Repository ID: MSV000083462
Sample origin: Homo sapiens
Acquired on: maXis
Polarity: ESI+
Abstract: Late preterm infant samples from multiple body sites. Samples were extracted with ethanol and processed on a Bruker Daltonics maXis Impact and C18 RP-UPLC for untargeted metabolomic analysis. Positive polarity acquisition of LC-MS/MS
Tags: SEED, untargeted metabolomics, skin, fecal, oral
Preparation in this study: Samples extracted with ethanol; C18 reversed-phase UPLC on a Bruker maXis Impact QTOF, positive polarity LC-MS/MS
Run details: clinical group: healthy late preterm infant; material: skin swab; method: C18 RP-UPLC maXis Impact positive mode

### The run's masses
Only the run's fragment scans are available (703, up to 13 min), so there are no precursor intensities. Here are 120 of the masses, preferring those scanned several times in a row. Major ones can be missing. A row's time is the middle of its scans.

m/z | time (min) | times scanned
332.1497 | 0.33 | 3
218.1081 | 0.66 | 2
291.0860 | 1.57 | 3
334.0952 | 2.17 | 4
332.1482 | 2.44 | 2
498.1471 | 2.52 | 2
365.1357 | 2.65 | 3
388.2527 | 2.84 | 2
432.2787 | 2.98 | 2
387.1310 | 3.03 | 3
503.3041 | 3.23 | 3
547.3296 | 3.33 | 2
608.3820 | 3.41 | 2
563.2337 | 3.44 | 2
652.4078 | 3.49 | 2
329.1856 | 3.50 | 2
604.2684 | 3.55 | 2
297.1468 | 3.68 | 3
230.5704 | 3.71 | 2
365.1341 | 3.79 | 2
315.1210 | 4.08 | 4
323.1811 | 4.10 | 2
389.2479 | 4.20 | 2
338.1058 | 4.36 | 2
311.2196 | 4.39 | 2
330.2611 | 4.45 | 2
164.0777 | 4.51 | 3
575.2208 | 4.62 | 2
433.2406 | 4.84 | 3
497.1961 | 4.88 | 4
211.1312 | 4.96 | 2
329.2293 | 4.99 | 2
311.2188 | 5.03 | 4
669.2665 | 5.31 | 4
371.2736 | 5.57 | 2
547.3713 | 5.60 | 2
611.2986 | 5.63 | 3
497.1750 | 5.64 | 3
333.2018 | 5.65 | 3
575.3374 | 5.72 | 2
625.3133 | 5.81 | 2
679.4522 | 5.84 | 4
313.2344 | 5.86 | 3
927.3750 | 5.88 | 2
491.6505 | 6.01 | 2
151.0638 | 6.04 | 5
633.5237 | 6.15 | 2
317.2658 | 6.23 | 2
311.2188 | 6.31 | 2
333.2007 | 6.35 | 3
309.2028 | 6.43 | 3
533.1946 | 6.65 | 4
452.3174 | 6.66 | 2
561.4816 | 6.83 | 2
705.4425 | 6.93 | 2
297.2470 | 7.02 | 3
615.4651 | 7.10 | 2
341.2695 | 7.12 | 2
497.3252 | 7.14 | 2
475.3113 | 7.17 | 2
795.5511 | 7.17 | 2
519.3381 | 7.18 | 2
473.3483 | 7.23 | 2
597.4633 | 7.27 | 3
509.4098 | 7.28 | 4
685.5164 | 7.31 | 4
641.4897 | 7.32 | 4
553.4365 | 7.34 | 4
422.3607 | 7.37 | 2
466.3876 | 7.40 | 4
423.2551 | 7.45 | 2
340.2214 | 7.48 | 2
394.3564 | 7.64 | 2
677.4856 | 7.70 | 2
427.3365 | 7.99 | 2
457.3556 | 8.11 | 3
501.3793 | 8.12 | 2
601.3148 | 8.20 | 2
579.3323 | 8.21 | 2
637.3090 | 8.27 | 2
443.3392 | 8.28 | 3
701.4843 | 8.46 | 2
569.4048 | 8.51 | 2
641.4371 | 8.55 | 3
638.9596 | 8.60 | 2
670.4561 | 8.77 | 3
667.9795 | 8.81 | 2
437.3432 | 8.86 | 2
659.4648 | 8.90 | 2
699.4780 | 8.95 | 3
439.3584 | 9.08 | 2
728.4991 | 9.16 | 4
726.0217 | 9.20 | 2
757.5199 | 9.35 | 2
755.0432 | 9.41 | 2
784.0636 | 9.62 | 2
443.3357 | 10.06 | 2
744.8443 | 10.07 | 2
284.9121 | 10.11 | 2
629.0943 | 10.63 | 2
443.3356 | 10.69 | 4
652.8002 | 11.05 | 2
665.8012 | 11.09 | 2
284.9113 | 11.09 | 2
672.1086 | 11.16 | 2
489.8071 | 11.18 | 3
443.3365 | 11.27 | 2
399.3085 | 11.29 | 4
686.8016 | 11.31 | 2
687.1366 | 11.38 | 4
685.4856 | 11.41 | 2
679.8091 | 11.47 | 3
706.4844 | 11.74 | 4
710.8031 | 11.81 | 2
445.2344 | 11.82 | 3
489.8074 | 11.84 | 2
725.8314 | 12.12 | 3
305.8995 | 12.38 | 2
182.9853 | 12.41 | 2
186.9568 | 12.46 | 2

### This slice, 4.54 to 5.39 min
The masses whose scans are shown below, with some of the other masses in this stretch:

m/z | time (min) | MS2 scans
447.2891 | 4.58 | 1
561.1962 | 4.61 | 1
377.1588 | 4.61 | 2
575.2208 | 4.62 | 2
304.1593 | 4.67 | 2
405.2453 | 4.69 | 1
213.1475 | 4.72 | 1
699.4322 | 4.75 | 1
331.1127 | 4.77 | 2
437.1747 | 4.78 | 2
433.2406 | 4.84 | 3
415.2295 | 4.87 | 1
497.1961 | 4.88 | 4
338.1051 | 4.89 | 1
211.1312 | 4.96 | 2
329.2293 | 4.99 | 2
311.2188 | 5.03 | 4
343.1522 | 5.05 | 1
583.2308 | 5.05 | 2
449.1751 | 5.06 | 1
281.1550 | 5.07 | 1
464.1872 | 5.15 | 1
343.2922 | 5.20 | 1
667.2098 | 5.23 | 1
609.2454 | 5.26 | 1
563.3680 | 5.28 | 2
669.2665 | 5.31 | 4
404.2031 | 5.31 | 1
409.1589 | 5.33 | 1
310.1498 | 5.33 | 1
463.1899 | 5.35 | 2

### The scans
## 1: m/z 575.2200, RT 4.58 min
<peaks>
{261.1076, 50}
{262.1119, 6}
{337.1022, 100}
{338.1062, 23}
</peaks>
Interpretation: Ion formula probably C31H36NaO9+. (p = 0.60).
Peak assignments: m/z 337.1022 C18H18NaO5+ | m/z 261.1076 C13H18NaO4+

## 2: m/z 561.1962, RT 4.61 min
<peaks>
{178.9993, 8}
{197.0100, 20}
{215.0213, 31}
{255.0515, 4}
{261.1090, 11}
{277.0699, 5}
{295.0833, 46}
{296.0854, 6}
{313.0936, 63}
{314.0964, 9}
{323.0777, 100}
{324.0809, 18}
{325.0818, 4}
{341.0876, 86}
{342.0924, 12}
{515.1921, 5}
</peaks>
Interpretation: Tentative formulas, best first: C23H33N2O14+, score 0.16; C26H34NaO12+, score 0.16. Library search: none.

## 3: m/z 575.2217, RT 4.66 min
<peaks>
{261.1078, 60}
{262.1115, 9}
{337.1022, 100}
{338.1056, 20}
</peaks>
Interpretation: Ion formula probably C31H36NaO9+. (p = 0.60).
Peak assignments: m/z 337.1022 C18H18NaO5+ | m/z 261.1078 C13H18NaO4+

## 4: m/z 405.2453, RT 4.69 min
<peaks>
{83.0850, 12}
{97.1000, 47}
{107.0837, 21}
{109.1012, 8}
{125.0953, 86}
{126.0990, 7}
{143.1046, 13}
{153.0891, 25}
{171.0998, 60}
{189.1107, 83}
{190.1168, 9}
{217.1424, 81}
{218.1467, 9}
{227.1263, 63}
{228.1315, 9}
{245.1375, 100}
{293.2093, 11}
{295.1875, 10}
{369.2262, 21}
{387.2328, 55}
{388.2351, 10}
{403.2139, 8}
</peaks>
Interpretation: Ion formula probably C20H37O8+.
Peak assignments: m/z 369.2262 C20H33O6+ | m/z 295.1875 C17H27O4+ | m/z 293.2093 C18H29O3+ | m/z 245.1375 C12H21O5+ | m/z 227.1263 C12H19O4+ | m/z 217.1424 C11H21O4+ | m/z 189.1107 C9H17O4+ | m/z 125.0953 C8H13O+ | m/z 109.1012 C8H13+ | m/z 97.1000 C7H13+ | m/z 83.0850 C6H11+

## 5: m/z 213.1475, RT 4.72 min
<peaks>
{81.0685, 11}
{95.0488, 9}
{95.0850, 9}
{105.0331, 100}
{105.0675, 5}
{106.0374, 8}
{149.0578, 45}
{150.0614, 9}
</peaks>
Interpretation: The ion is C12H21O3+. A better scan would help confirm this. (p = 0.97).
Peak assignments: m/z 105.0331 C7H5O+ | m/z 95.0850 C7H11+ | m/z 95.0488 C6H7O+ | m/z 81.0685 C6H9+

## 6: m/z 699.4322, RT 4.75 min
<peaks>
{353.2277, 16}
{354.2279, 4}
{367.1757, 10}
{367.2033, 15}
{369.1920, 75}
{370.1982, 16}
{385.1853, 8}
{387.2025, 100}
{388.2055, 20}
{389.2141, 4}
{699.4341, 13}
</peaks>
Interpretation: Tentative formulas, best first: C37H63O12+, score 0.18. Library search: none.

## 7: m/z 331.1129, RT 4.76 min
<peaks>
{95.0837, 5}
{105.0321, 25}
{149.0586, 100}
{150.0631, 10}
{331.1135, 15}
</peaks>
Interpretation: Likely formula C16H20O6 ([M+Na]+, ion C16H20NaO6+). (p = 0.83).
Structure candidates for C16H20O6 [M+Na]+, most likely first: 9% 2-[2-(2-prop-2-enoyloxyethoxy)ethoxy]ethyl benzoate, C=CC(=O)OCCOCCOCCOC(=O)c1ccccc1 | 8% CCOC(=O)CC1(C2(c3ccccc3)OCCO2)OCCO1 | 83% something else

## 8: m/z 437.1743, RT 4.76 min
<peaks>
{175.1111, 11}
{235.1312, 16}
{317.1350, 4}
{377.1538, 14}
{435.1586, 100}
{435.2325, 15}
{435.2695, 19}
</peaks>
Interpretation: Likely formula C20H30O9 ([M+Na]+, ion C20H30NaO9+).

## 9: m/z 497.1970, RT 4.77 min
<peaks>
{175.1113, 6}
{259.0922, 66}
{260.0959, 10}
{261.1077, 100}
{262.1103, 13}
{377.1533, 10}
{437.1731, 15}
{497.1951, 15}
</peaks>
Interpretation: Likely formula C22H34O11 ([M+Na]+, ion C22H34NaO11+). A better scan would help confirm this. (p = 0.90).
Peak assignments: m/z 497.1951 precursor | m/z 377.1533 C18H26NaO7+ | m/z 261.1077 C13H18NaO4+ | m/z 259.0922 C13H16NaO4+

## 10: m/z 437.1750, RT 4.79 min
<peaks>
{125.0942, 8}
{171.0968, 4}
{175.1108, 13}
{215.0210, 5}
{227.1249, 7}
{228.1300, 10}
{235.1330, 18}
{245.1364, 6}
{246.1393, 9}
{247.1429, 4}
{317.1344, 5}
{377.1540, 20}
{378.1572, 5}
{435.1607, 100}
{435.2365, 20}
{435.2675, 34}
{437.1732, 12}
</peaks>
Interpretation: Likely formula C20H30O9 ([M+Na]+, ion C20H30NaO9+).

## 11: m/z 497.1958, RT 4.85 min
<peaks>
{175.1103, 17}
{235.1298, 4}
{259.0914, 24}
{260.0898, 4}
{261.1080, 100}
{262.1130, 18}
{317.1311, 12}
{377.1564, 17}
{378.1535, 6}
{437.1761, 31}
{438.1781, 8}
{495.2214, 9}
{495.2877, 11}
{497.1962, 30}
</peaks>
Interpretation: Precursor loses C2H4O2 to 437.1761, C6H12O6 to 317.1311. No formula scored well. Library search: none.

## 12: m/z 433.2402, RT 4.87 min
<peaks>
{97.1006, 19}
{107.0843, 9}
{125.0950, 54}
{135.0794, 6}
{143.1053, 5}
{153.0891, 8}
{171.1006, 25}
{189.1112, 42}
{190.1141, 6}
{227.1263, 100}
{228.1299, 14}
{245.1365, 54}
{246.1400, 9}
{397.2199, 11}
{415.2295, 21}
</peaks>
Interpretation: Ion formula probably C21H37O9+.
Peak assignments: m/z 415.2295 C21H35O8+ | m/z 397.2199 C21H33O7+ | m/z 245.1365 C12H21O5+ | m/z 227.1263 C12H19O4+ | m/z 189.1112 C9H17O4+ | m/z 171.1006 C9H15O3+ | m/z 143.1053 C8H15O2+ | m/z 135.0794 C9H11O+ | m/z 125.0950 C8H13O+ | m/z 107.0843 C8H11+ | m/z 97.1006 C7H13+

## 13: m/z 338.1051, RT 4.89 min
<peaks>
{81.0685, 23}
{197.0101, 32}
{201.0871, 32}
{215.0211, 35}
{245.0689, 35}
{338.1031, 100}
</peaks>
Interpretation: Ion formula probably C18H18NaO5+. What was isolated is the M+1 isotope of that ion.

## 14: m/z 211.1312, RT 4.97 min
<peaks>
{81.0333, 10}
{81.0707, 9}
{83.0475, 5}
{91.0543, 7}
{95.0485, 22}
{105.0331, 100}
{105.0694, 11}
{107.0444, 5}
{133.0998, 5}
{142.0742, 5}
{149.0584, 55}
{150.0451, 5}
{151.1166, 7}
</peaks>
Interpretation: Likely formula C12H18O3 ([M+H]+, ion C12H19O3+). A better scan would help confirm this. (p = 0.74).
Peak assignments: m/z 149.0584 C9H9O2+ | m/z 133.0998 C10H13+ | m/z 105.0694 C8H9+ | m/z 105.0331 C7H5O+ | m/z 95.0485 C6H7O+ | m/z 91.0543 C7H7+ | m/z 83.0475 C5H7O+ | m/z 81.0707 C6H9+ | m/z 81.0333 C5H5O+

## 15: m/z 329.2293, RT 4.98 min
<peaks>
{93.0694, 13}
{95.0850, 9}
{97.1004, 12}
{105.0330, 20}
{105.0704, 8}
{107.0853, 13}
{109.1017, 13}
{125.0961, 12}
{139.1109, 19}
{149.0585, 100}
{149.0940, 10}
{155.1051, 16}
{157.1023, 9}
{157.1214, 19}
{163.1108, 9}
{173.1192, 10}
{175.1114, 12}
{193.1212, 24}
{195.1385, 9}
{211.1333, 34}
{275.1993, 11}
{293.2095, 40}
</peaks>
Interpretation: Tentatively the lipid FA 18:2;O3 (C18H32O5, [M+H]+). (p = 0.57).
Peak assignments: m/z 293.2095 C18H29O3+ | m/z 275.1993 C18H27O2+ | m/z 211.1333 C12H19O3+ | m/z 195.1385 C12H19O2+ | m/z 175.1114 C12H15O+ | m/z 173.1192 C9H17O3+ | m/z 163.1108 C11H15O+ | m/z 157.1214 C9H17O2+ | m/z 157.1023 C12H13+ | m/z 155.1051 C9H15O2+ | m/z 149.0585 C9H9O2+ | m/z 139.1109 C9H15O+ | m/z 125.0961 C8H13O+ | m/z 109.1017 C8H13+ | m/z 107.0853 C8H11+ | m/z 105.0704 C8H9+ | m/z 105.0330 C7H5O+ | m/z 97.1004 C7H13+ | m/z 95.0850 C7H11+ | m/z 93.0694 C7H9+

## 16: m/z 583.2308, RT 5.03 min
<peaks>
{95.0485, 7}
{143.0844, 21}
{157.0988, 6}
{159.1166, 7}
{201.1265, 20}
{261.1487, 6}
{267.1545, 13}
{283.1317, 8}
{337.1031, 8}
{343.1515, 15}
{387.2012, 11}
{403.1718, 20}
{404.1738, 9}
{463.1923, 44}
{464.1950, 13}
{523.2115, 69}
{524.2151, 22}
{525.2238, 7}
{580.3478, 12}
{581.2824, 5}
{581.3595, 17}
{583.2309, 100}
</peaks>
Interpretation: Ion formula probably C26H40NaO13+. (p = 0.58).
Peak assignments: m/z 583.2309 precursor | m/z 523.2115 C24H36NaO11+ | m/z 403.1718 C20H28NaO7+ | m/z 343.1515 C18H24NaO5+ | m/z 267.1545 C13H24NaO4+

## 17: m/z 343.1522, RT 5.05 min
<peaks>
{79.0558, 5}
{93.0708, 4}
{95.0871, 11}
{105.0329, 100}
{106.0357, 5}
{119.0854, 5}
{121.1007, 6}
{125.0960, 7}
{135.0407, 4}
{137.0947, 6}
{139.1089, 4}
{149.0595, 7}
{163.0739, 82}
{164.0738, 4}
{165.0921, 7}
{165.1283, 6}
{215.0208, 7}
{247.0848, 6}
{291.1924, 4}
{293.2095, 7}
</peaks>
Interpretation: Likely formula C20H22O5 ([M+H]+, ion C20H23O5+). (p = 0.80).
Peak assignments: m/z 165.1283 C11H17O+ | m/z 165.0921 C10H13O2+ | m/z 163.0739 C10H11O2+ | m/z 149.0595 C9H9O2+ | m/z 137.0947 C9H13O+ | m/z 125.0960 C8H13O+ | m/z 121.1007 C9H13+ | m/z 119.0854 C9H11+ | m/z 105.0329 C7H5O+ | m/z 95.0871 C7H11+ | m/z 93.0708 C7H9+ | m/z 79.0558 C6H7+

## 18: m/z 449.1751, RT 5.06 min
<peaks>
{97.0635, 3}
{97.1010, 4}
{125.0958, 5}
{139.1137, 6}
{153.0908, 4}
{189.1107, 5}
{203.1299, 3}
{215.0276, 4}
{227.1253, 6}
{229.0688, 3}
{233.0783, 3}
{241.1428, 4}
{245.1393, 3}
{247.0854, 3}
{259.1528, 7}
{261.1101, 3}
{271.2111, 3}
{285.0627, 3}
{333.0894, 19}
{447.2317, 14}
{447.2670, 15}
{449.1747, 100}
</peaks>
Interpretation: Ion formula probably C21H30NaO9+. A better scan would help confirm this. (p = 0.86).
Peak assignments: m/z 449.1747 precursor | m/z 285.0627 C12H13O8+ | m/z 233.0783 C11H14NaO4+ | m/z 227.1253 C10H20NaO4+ | m/z 203.1299 C10H19O4+ | m/z 189.1107 C9H17O4+ | m/z 139.1137 C9H15O+ | m/z 97.1010 C7H13+

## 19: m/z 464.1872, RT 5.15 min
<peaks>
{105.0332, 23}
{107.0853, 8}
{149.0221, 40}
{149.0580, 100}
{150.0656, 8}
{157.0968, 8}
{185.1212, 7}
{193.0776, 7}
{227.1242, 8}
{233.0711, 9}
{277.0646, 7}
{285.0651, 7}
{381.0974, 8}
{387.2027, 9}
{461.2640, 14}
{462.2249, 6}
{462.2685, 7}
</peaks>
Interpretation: Ion formula probably C23H30NO9+. A better scan would help confirm this.

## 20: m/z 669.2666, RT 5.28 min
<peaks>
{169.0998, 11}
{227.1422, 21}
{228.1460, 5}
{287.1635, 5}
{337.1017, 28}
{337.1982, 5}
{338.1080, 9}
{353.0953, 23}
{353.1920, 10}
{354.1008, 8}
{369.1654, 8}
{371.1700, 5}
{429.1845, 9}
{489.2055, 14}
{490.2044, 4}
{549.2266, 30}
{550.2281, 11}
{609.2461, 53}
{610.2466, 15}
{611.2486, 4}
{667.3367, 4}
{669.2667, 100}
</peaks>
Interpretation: Ion formula probably C30H46NaO15+. A better scan would help confirm this. (p = 0.69).
Peak assignments: m/z 669.2667 precursor | m/z 609.2461 C28H42NaO13+ | m/z 549.2266 C26H38NaO11+ | m/z 489.2055 C24H34NaO9+ | m/z 429.1845 C22H30NaO7+ | m/z 369.1654 C20H26NaO5+

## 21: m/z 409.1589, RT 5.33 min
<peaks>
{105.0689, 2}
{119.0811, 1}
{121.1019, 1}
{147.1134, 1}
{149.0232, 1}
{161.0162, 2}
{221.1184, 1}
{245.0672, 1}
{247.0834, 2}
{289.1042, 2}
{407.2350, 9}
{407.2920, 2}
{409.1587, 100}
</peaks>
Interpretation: Ion formula probably C22H26NaO6+. A better scan would help confirm this.

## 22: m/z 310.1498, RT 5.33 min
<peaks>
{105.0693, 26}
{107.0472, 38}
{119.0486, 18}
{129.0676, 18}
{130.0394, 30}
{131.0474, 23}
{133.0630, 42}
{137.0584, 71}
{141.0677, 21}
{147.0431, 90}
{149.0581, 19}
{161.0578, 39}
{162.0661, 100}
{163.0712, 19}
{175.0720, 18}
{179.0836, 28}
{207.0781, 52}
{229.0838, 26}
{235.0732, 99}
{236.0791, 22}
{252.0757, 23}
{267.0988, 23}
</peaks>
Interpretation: Reads as calcium adduct ion (CaC12H30O4S+). (p = 0.56)

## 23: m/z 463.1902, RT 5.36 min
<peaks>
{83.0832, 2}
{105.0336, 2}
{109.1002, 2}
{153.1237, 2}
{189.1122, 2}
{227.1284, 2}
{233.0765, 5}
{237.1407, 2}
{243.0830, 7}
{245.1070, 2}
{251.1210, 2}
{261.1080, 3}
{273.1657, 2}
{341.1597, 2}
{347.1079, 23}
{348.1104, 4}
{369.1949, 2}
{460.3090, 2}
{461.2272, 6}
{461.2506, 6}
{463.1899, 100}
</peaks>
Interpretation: Ion formula probably C22H32NaO9+. A better scan would help confirm this. (p = 0.74).
Peak assignments: m/z 463.1899 precursor | m/z 369.1949 C19H29O7+ | m/z 347.1079 C16H20NaO7+ | m/z 261.1080 C13H18NaO4+ | m/z 233.0765 C11H14NaO4+ | m/z 189.1122 C9H17O4+ | m/z 153.1237 C8H18NaO+ | m/z 105.0336 C7H5O+

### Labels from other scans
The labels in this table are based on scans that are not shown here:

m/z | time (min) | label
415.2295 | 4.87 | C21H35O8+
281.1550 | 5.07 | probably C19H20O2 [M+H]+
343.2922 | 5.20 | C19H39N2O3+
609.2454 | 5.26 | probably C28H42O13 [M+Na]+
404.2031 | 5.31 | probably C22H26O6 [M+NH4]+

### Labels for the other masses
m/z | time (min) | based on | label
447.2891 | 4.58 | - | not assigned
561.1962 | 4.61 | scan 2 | not assigned
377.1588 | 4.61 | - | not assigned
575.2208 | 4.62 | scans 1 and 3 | tentatively C31H36NaO9+
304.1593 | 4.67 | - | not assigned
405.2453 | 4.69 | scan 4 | tentatively C20H37O8+
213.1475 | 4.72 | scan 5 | probably C12H21O3+
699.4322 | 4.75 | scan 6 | not assigned
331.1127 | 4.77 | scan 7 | probably C16H20O6 [M+Na]+
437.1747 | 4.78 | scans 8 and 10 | probably C20H30O9 [M+Na]+
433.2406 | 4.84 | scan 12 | tentatively C21H37O9+
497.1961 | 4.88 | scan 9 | probably C22H34O11 [M+Na]+
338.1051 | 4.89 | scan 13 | perhaps an isotope peak of C18H18NaO5+
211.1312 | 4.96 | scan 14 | probably C12H18O3 [M+H]+
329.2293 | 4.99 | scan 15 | tentatively FA 18:2;O3, C18H32O5 [M+H]+
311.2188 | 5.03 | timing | probably [M+H-H2O]+ of the molecule that gives 329.2293 (tentatively FA 18:2;O3)
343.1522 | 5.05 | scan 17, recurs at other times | probably C20H22O5 [M+H]+ (perhaps background, or a peak's tail)
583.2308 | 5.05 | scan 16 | tentatively C26H40NaO13+
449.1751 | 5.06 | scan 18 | tentatively C21H30NaO9+
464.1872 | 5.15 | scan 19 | tentatively C23H30NO9+
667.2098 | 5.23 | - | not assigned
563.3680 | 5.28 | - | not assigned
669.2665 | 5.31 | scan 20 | tentatively C30H46NaO15+
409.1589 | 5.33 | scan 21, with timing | probably [M+Na]+ of the molecule that gives 404.2031 (C22H26O6)
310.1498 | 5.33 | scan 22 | probably a calcium adduct ion
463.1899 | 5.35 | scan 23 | tentatively C22H32NaO9+

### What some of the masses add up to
- At 4.99 min, 2 masses probably come from one molecule, tentatively FA 18:2;O3 (C18H32O5): 329.2293 [M+H]+ and 311.2188 [M+H-H2O]+.
- At 5.31 min, 2 masses probably come from one molecule, C22H26O6: 404.2031 [M+NH4]+ and 409.1589 [M+Na]+.